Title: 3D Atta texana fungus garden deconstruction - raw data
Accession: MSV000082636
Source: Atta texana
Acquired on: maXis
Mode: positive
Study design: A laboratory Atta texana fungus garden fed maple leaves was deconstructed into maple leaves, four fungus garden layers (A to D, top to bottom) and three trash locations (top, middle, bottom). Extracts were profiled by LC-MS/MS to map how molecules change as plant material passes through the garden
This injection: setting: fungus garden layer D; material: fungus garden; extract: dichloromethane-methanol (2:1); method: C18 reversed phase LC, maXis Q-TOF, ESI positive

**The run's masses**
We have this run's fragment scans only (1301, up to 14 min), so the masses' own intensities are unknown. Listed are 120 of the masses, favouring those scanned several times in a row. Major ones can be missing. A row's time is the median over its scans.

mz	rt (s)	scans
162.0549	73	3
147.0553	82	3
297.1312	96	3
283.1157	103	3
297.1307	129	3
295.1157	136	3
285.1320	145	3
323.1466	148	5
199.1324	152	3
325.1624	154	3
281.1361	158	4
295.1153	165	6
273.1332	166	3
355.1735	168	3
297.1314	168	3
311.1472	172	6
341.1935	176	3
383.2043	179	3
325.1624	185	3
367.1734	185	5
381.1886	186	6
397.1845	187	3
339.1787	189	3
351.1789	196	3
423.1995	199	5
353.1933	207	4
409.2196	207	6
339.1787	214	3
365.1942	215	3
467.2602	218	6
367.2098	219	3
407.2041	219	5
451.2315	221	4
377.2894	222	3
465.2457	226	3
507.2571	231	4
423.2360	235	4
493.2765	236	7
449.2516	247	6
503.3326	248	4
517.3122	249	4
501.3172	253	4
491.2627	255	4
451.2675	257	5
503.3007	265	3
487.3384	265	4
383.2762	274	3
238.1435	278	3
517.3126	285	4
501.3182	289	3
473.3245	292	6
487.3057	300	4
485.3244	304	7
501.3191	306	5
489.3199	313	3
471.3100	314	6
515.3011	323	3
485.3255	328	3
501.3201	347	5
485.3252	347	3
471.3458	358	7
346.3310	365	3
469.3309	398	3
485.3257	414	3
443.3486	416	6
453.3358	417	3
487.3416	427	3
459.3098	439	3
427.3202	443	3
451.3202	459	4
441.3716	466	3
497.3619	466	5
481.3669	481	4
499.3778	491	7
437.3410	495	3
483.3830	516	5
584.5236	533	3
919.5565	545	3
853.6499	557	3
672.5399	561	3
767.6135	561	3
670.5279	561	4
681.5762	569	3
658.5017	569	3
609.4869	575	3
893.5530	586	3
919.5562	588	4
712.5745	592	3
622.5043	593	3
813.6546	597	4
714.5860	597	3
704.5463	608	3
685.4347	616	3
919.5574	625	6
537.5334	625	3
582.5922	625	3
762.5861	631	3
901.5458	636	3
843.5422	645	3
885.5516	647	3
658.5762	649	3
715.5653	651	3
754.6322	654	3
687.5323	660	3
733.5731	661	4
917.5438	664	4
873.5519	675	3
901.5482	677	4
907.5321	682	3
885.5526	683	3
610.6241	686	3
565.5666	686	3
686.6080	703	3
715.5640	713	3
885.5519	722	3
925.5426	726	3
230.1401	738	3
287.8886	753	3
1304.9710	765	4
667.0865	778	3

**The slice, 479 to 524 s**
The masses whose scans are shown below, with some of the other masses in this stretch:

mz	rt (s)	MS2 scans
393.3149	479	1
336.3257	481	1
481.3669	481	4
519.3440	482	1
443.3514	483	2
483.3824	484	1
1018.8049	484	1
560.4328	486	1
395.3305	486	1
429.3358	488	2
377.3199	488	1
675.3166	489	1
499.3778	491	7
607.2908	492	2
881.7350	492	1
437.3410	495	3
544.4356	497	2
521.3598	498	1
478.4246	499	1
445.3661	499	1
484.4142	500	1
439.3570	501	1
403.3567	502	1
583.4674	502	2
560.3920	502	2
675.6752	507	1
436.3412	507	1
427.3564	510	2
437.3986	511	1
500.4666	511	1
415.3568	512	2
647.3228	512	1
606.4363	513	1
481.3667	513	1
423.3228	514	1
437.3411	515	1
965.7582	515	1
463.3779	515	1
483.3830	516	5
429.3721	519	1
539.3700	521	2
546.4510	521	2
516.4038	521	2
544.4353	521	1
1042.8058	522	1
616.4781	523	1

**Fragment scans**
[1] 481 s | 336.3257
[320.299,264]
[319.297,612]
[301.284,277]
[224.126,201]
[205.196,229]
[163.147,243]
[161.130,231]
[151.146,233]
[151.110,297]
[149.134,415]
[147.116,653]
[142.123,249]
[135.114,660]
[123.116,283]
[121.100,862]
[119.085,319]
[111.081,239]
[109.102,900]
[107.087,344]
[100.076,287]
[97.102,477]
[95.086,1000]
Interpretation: Composition C22H42NO+; not identified further. A better scan would help confirm this.

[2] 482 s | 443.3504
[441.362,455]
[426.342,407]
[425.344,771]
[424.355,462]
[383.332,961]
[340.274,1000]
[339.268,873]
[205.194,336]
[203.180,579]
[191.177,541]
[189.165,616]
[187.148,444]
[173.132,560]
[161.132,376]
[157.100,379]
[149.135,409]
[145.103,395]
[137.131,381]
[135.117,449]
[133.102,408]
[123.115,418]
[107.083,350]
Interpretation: Composition C29H47O3+; not identified further.
Fragment ions:
  157.100 C12H13+
  161.132 C12H17+
  173.132 C13H17+
  187.148 C14H19+
  189.165 C14H21+
  203.180 C15H23+
  339.268 C24H35O+
  340.274 C24H36O+•
  383.332 C27H43O+ loss of C2H4O2

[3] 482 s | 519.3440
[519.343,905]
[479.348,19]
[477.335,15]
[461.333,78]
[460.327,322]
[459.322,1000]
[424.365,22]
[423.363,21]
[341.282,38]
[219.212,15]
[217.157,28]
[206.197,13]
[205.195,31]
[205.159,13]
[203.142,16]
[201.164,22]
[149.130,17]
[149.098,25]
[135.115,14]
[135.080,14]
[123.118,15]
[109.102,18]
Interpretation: Composition C32H48NaO4+; not identified further. This ion alone may not settle the call.
Fragment ions:
  459.322 C30H44NaO2+ loss of C2H4O2
  519.343 precursor

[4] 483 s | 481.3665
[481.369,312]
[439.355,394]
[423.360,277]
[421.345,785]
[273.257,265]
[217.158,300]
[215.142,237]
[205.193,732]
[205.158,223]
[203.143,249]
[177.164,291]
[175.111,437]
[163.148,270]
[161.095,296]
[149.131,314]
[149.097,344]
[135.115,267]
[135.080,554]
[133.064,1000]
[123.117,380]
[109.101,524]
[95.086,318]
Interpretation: Best ion formula, uncertain: C32H49O3+.
Fragment ions:
  95.086 C7H11+
  109.101 C8H13+
  123.117 C9H15+
  133.064 C9H9O+
  135.080 C9H11O+
  149.097 C10H13O+
  161.095 C11H13O+
  163.148 C12H19+
  175.111 C12H15O+
  177.164 C13H21+
  203.143 C14H19O+
  205.158 C14H21O+
  215.142 C15H19O+
  217.158 C15H21O+
  273.257 C20H33+
  421.345 C30H45O+ loss of C2H4O2
  423.360 C30H47O+ loss of C2H2O2
  439.355 C30H47O2+ loss of C2H2O
  481.369 precursor

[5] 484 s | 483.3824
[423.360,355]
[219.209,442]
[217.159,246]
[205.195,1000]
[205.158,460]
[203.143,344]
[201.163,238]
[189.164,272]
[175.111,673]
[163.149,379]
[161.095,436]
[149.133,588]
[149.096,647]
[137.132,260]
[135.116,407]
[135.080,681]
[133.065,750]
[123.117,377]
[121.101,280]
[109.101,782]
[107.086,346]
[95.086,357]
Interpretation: C32H51O3+; most likely C32H50O3 as [M+H]+. No structure assigned. Class: Prenol lipids.
Fragment ions:
  95.086 C7H11+
  107.086 C8H11+
  109.101 C8H13+
  123.117 C9H15+
  133.065 C9H9O+
  135.080 C9H11O+
  137.132 C10H17+
  149.096 C10H13O+
  149.133 C11H17+
  163.149 C12H19+
  175.111 C12H15O+
  189.164 C14H21+
  201.163 C15H21+
  203.143 C14H19O+
  205.158 C14H21O+
  205.195 C15H25+
  217.159 C15H21O+
  423.360 C30H47O+ loss of C2H4O2

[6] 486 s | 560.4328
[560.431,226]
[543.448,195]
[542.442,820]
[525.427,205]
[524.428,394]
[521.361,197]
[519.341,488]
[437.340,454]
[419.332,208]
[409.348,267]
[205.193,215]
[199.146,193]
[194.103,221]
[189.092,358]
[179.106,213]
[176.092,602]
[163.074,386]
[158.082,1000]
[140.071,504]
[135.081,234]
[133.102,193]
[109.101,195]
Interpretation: By mass alone: 158.082 C7H12NO3+, 140.071 C7H10NO2+, 135.081 C9H11O+, 109.101 C8H13+.

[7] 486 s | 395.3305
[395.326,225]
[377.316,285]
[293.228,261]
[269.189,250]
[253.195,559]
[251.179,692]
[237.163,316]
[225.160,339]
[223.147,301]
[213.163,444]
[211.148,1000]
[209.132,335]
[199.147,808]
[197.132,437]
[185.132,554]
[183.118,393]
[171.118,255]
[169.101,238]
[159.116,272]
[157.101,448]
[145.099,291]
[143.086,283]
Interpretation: Composition C28H43O+; not identified further. Class: Steroids and steroid derivatives.
Fragment ions:
  143.086 C11H11+
  157.101 C12H13+
  159.116 C12H15+
  169.101 C13H13+
  171.118 C13H15+
  183.118 C14H15+
  185.132 C14H17+
  197.132 C15H17+
  199.147 C15H19+
  209.132 C16H17+
  211.148 C16H19+
  213.163 C16H21+
  223.147 C17H19+
  237.163 C18H21+
  251.179 C19H23+
  253.195 C19H25+
  269.189 C19H25O+
  395.326 precursor
Chance of each structure:
  0.17 Cerevisterol, CC(C)C(C)C=CC(C)C1CCC2C3=CC(O)C4(O)CC(O)CCC4(C)C3CCC21C as [M+H-2H2O]+
  0.14 ergosta-5,7,22,24(28)-tetraen-3beta-ol, C=C(C=CC(C)C1CCC2C3=CC=C4CC(O)CCC4(C)C3CCC21C)C(C)C as [M+H]+
  0.06 2beta,3beta,12alpha-trihydroxyergosta-7,22-diene, CC(C)C(C)C=CC(C)C1CCC2C3=CCC4CC(O)C(O)CC4(C)C3CC(O)C21C as [M+H-2H2O]+
  0.63 other

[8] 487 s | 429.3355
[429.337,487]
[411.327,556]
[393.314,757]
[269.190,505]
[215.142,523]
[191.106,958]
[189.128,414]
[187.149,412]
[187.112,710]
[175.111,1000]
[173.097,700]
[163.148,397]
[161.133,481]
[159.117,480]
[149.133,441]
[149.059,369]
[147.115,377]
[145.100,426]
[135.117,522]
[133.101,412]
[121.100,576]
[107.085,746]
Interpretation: C28H45O3+; most likely C28H44O3 as [M+H]+. No structure assigned.
Fragment ions:
  107.085 C8H11+
  149.059 C9H9O2+
  149.133 C11H17+
  159.117 C12H15+
  161.133 C12H17+
  163.148 C12H19+
  173.097 C12H13O+
  175.111 C12H15O+
  187.112 C13H15O+
  187.149 C14H19+
  189.128 C13H17O+
  191.106 C12H15O2+
  215.142 C15H19O+
  269.190 C19H25O+
  393.314 C28H41O+ loss of 2 H2O
  411.327 C28H43O2+ loss of H2O
  429.337 precursor
Chance of each structure for C28H44O3 [M+H]+:
  0.30 Ergosterol peroxide, CC(C)C(C)C=CC(C)C1CCC2C1(C)CCC1C23C=CC2(CC(O)CCC12C)OO3
  0.09 CC(C)CC=CC(C)C1CCC2C1(C)CCC1C23C=CC2(CC(C)(O)CCC12C)OO3
  0.04 CC(C)C(C)C=CC(C)C1CCC2(C)C1CCC1C3(C)CCC(O)CC34C=CC12OO4
  0.57 other

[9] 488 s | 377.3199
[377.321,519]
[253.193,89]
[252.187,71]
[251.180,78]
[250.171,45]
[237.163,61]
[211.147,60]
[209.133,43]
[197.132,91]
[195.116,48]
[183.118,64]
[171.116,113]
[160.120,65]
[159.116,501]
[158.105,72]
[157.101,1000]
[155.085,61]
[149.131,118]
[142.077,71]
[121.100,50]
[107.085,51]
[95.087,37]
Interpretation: Best ion formula, uncertain: C28H41+.
Fragment ions:
  107.085 C8H11+
  155.085 C12H11+
  157.101 C12H13+
  159.116 C12H15+
  171.116 C13H15+
  183.118 C14H15+
  195.116 C15H15+
  197.132 C15H17+
  209.133 C16H17+
  237.163 C18H21+
  251.180 C19H23+
  377.321 precursor

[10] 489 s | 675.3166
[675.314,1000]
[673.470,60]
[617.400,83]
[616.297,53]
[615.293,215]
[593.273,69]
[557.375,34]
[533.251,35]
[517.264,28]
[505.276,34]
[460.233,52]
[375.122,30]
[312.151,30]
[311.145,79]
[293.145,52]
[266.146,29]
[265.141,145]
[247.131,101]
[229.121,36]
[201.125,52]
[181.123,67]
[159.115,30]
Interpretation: Best ion formula, uncertain: C40H43N4O6+. A better scan would help confirm this.
Fragment ions:
  181.123 C11H17O2+
  201.125 C12H15N3+•
  229.121 C15H17O2+
  247.131 C13H17N3O2+•
  265.141 C13H19N3O3+•
  293.145 C10H21N4O6+
  517.264 C38H33N2+
  533.251 C30H35N3O6+•
  593.273 C35H37N4O5+ loss of C5H6O
  615.293 C38H39N4O4+ loss of C2H4O2
  675.314 precursor

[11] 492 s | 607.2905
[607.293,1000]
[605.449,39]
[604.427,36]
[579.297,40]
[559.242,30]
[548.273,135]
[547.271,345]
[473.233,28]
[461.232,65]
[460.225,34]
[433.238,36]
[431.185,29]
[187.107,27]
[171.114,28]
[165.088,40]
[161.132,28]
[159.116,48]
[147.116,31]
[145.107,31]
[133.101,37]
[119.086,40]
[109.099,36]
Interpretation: Best ion formula, uncertain: C36H39N4O5+. A better scan would help confirm this.
Fragment ions:
  119.086 C9H11+
  147.116 C11H15+
  161.132 C12H17+
  165.088 C5H13N2O4+
  187.107 C8H15N2O3+
  547.271 C34H35N4O3+ loss of C2H4O2
  579.297 C35H39N4O4+ loss of CO
  607.293 precursor

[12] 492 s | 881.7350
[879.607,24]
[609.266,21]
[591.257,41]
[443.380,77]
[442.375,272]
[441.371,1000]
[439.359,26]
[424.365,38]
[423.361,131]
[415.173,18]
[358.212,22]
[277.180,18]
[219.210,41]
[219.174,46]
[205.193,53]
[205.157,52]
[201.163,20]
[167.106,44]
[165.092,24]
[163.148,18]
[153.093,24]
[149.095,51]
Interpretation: Best ion formula, uncertain: C60H97O4+.
Fragment ions:
  149.095 C10H13O+
  167.106 C10H15O2+
  219.174 C15H23O+
  219.210 C16H27+
  423.361 C30H47O+
  441.371 C30H49O2+

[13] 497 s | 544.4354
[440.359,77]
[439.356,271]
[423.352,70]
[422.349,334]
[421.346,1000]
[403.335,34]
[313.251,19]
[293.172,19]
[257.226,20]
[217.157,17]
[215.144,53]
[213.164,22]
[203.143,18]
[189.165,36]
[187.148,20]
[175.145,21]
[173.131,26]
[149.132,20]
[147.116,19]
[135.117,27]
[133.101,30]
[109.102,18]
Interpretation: C34H58NO4+; most likely C34H54O4 as [M+NH4]+. No structure assigned. Some main peaks are unassigned, so the spectrum may be mixed.

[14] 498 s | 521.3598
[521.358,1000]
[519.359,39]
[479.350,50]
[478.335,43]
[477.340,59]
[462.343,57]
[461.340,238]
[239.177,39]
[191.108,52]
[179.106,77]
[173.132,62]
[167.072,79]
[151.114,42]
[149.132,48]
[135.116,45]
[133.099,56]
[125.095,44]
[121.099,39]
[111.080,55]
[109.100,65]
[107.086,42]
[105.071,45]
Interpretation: Best ion formula, uncertain: C32H50NaO4+.
Fragment ions:
  107.086 C8H11+
  109.100 C8H13+
  111.080 C7H11O+
  125.095 C8H13O+
  149.132 C11H17+
  173.132 C13H17+
  179.106 C11H15O2+
  479.350 C30H48NaO3+ loss of C2H2O
  521.358 precursor

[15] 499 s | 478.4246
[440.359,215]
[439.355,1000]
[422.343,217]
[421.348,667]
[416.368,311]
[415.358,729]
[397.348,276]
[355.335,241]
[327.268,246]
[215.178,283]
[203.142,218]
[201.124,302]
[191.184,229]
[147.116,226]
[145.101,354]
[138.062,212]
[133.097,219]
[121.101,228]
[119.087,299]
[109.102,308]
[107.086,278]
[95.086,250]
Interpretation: Best ion formula, uncertain: C30H56NO3+. Some main peaks are unassigned, so the spectrum may be mixed.

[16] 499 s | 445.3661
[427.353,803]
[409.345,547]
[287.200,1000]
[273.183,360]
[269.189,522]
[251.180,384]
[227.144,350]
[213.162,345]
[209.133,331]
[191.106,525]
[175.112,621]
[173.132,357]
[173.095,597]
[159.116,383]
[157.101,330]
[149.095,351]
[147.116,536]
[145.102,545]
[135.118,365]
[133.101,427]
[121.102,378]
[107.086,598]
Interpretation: C29H49O3+; most likely C29H48O3 as [M+H]+. No structure assigned.
Fragment ions:
  147.116 C11H15+
  149.095 C10H13O+
  157.101 C12H13+
  159.116 C12H15+
  173.095 C12H13O+
  173.132 C13H17+
  175.112 C12H15O+
  191.106 C12H15O2+
  209.133 C16H17+
  227.144 C16H19O+
  287.200 C19H27O2+
  409.345 C29H45O+ loss of 2 H2O

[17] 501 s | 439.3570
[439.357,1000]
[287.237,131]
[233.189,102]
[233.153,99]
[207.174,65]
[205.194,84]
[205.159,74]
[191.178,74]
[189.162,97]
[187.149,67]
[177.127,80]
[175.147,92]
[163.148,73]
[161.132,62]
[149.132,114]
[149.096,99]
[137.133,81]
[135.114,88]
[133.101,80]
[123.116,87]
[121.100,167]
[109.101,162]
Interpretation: Composition C30H47O2+; not identified further.
Fragment ions:
  109.101 C8H13+
  123.116 C9H15+
  137.133 C10H17+
  149.096 C10H13O+
  149.132 C11H17+
  161.132 C12H17+
  163.148 C12H19+
  175.147 C13H19+
  177.127 C12H17O+
  187.149 C14H19+
  205.159 C14H21O+
  205.194 C15H25+
  207.174 C14H23O+
  233.153 C15H21O2+
  233.189 C16H25O+
  287.237 C20H31O+
  439.357 precursor

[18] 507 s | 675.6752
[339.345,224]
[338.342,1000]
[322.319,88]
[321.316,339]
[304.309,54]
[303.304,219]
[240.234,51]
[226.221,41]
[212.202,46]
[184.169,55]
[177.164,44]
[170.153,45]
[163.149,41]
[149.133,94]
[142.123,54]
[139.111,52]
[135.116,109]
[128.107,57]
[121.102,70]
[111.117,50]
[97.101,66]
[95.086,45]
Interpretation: Composition C44H87N2O2+; not identified further. Class: Fatty Acyls.
Fragment ions:
  95.086 C7H11+
  97.101 C7H13+
  111.117 C8H15+
  128.107 C7H14NO+
  139.111 C9H15O+
  142.123 C8H16NO+
  149.133 C11H17+
  163.149 C12H19+
  170.153 C10H20NO+
  177.164 C13H21+
  184.169 C11H22NO+
  303.304 C22H39+
  321.316 C22H41O+
  338.342 C22H44NO+

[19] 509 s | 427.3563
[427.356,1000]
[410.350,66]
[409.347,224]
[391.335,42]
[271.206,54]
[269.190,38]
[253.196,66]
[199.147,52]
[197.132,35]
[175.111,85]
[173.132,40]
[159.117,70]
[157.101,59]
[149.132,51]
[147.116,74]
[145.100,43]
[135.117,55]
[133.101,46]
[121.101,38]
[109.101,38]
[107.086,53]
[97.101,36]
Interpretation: C29H47O2+; most likely C29H46O2 as [M+H]+. No structure assigned. Class: Steroids and steroid derivatives.
Fragment ions:
  97.101 C7H13+
  109.101 C8H13+
  147.116 C11H15+
  149.132 C11H17+
  157.101 C12H13+
  159.117 C12H15+
  173.132 C13H17+
  175.111 C12H15O+
  197.132 C15H17+
  199.147 C15H19+
  253.196 C19H25+
  269.190 C19H25O+
  271.206 C19H27O+
  391.335 C29H43+ loss of 2 H2O
  409.347 C29H45O+ loss of H2O
  427.356 precursor

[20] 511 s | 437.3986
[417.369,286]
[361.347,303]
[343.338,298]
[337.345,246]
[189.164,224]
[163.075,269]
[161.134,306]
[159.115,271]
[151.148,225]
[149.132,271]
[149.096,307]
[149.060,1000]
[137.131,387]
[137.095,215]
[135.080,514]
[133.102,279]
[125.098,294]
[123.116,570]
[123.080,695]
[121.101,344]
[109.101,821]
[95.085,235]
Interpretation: Composition C28H53O3+; not identified further.
Fragment ions:
  95.085 C7H11+
  109.101 C8H13+
  123.080 C8H11O+
  123.116 C9H15+
  135.080 C9H11O+
  137.131 C10H17+
  149.096 C10H13O+
  149.132 C11H17+
  151.148 C11H19+
  189.164 C14H21+
  337.345 C23H45O+
  361.347 C25H45O+ loss of C3H8O2

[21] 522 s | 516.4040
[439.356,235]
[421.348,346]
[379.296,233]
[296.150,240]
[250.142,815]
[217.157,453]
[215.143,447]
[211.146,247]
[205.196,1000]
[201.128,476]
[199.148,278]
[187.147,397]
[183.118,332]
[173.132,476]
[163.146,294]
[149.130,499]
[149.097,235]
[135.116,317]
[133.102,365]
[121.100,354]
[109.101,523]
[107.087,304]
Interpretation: Composition C32H54NO4+; not identified further. A better scan would help confirm this.
Fragment ions:
  109.101 C8H13+
  149.097 C10H13O+
  173.132 C13H17+
  187.147 C14H19+
  199.148 C15H19+
  201.128 C14H17O+
  205.196 C15H25+
  215.143 C15H19O+
  250.142 C14H20NO3+
  421.348 C30H45O+
  439.356 C30H47O2+ loss of C2H7NO2

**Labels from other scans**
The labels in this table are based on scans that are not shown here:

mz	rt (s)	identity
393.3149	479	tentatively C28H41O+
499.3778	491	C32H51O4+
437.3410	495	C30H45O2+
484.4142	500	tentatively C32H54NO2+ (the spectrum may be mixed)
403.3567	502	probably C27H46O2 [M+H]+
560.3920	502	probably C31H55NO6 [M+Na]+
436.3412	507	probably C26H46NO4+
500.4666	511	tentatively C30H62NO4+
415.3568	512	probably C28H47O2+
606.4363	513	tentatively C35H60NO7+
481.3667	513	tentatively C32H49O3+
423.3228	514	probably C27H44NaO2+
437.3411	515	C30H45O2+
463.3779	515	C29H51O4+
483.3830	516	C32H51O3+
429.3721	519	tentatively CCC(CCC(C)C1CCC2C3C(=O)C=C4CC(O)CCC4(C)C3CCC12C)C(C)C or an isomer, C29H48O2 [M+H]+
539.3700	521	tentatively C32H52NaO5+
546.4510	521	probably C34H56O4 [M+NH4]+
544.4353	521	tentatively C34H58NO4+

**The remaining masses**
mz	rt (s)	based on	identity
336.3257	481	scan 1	probably C22H42NO+
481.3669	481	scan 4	tentatively C32H49O3+
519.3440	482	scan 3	probably C32H48NaO4+
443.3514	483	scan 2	C29H47O3+
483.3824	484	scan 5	probably C32H50O3 [M+H]+
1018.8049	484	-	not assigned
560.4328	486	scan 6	not assigned
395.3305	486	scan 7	C28H43O+
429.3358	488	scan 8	probably C28H44O3 [M+H]+
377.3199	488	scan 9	tentatively C28H41+
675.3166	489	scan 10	tentatively C40H43N4O6+
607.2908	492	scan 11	tentatively C36H39N4O5+
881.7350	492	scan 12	tentatively C60H97O4+
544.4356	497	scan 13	probably C34H54O4 [M+NH4]+ (the spectrum may be mixed)
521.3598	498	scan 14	tentatively C32H50NaO4+
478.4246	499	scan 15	tentatively C30H56NO3+ (the spectrum may be mixed)
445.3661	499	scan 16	probably C29H48O3 [M+H]+
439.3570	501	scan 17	C30H47O2+
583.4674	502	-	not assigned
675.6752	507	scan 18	C44H87N2O2+
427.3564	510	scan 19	probably C29H46O2 [M+H]+
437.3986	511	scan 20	C28H53O3+
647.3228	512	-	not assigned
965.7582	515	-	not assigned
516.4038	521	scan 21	probably C32H54NO4+
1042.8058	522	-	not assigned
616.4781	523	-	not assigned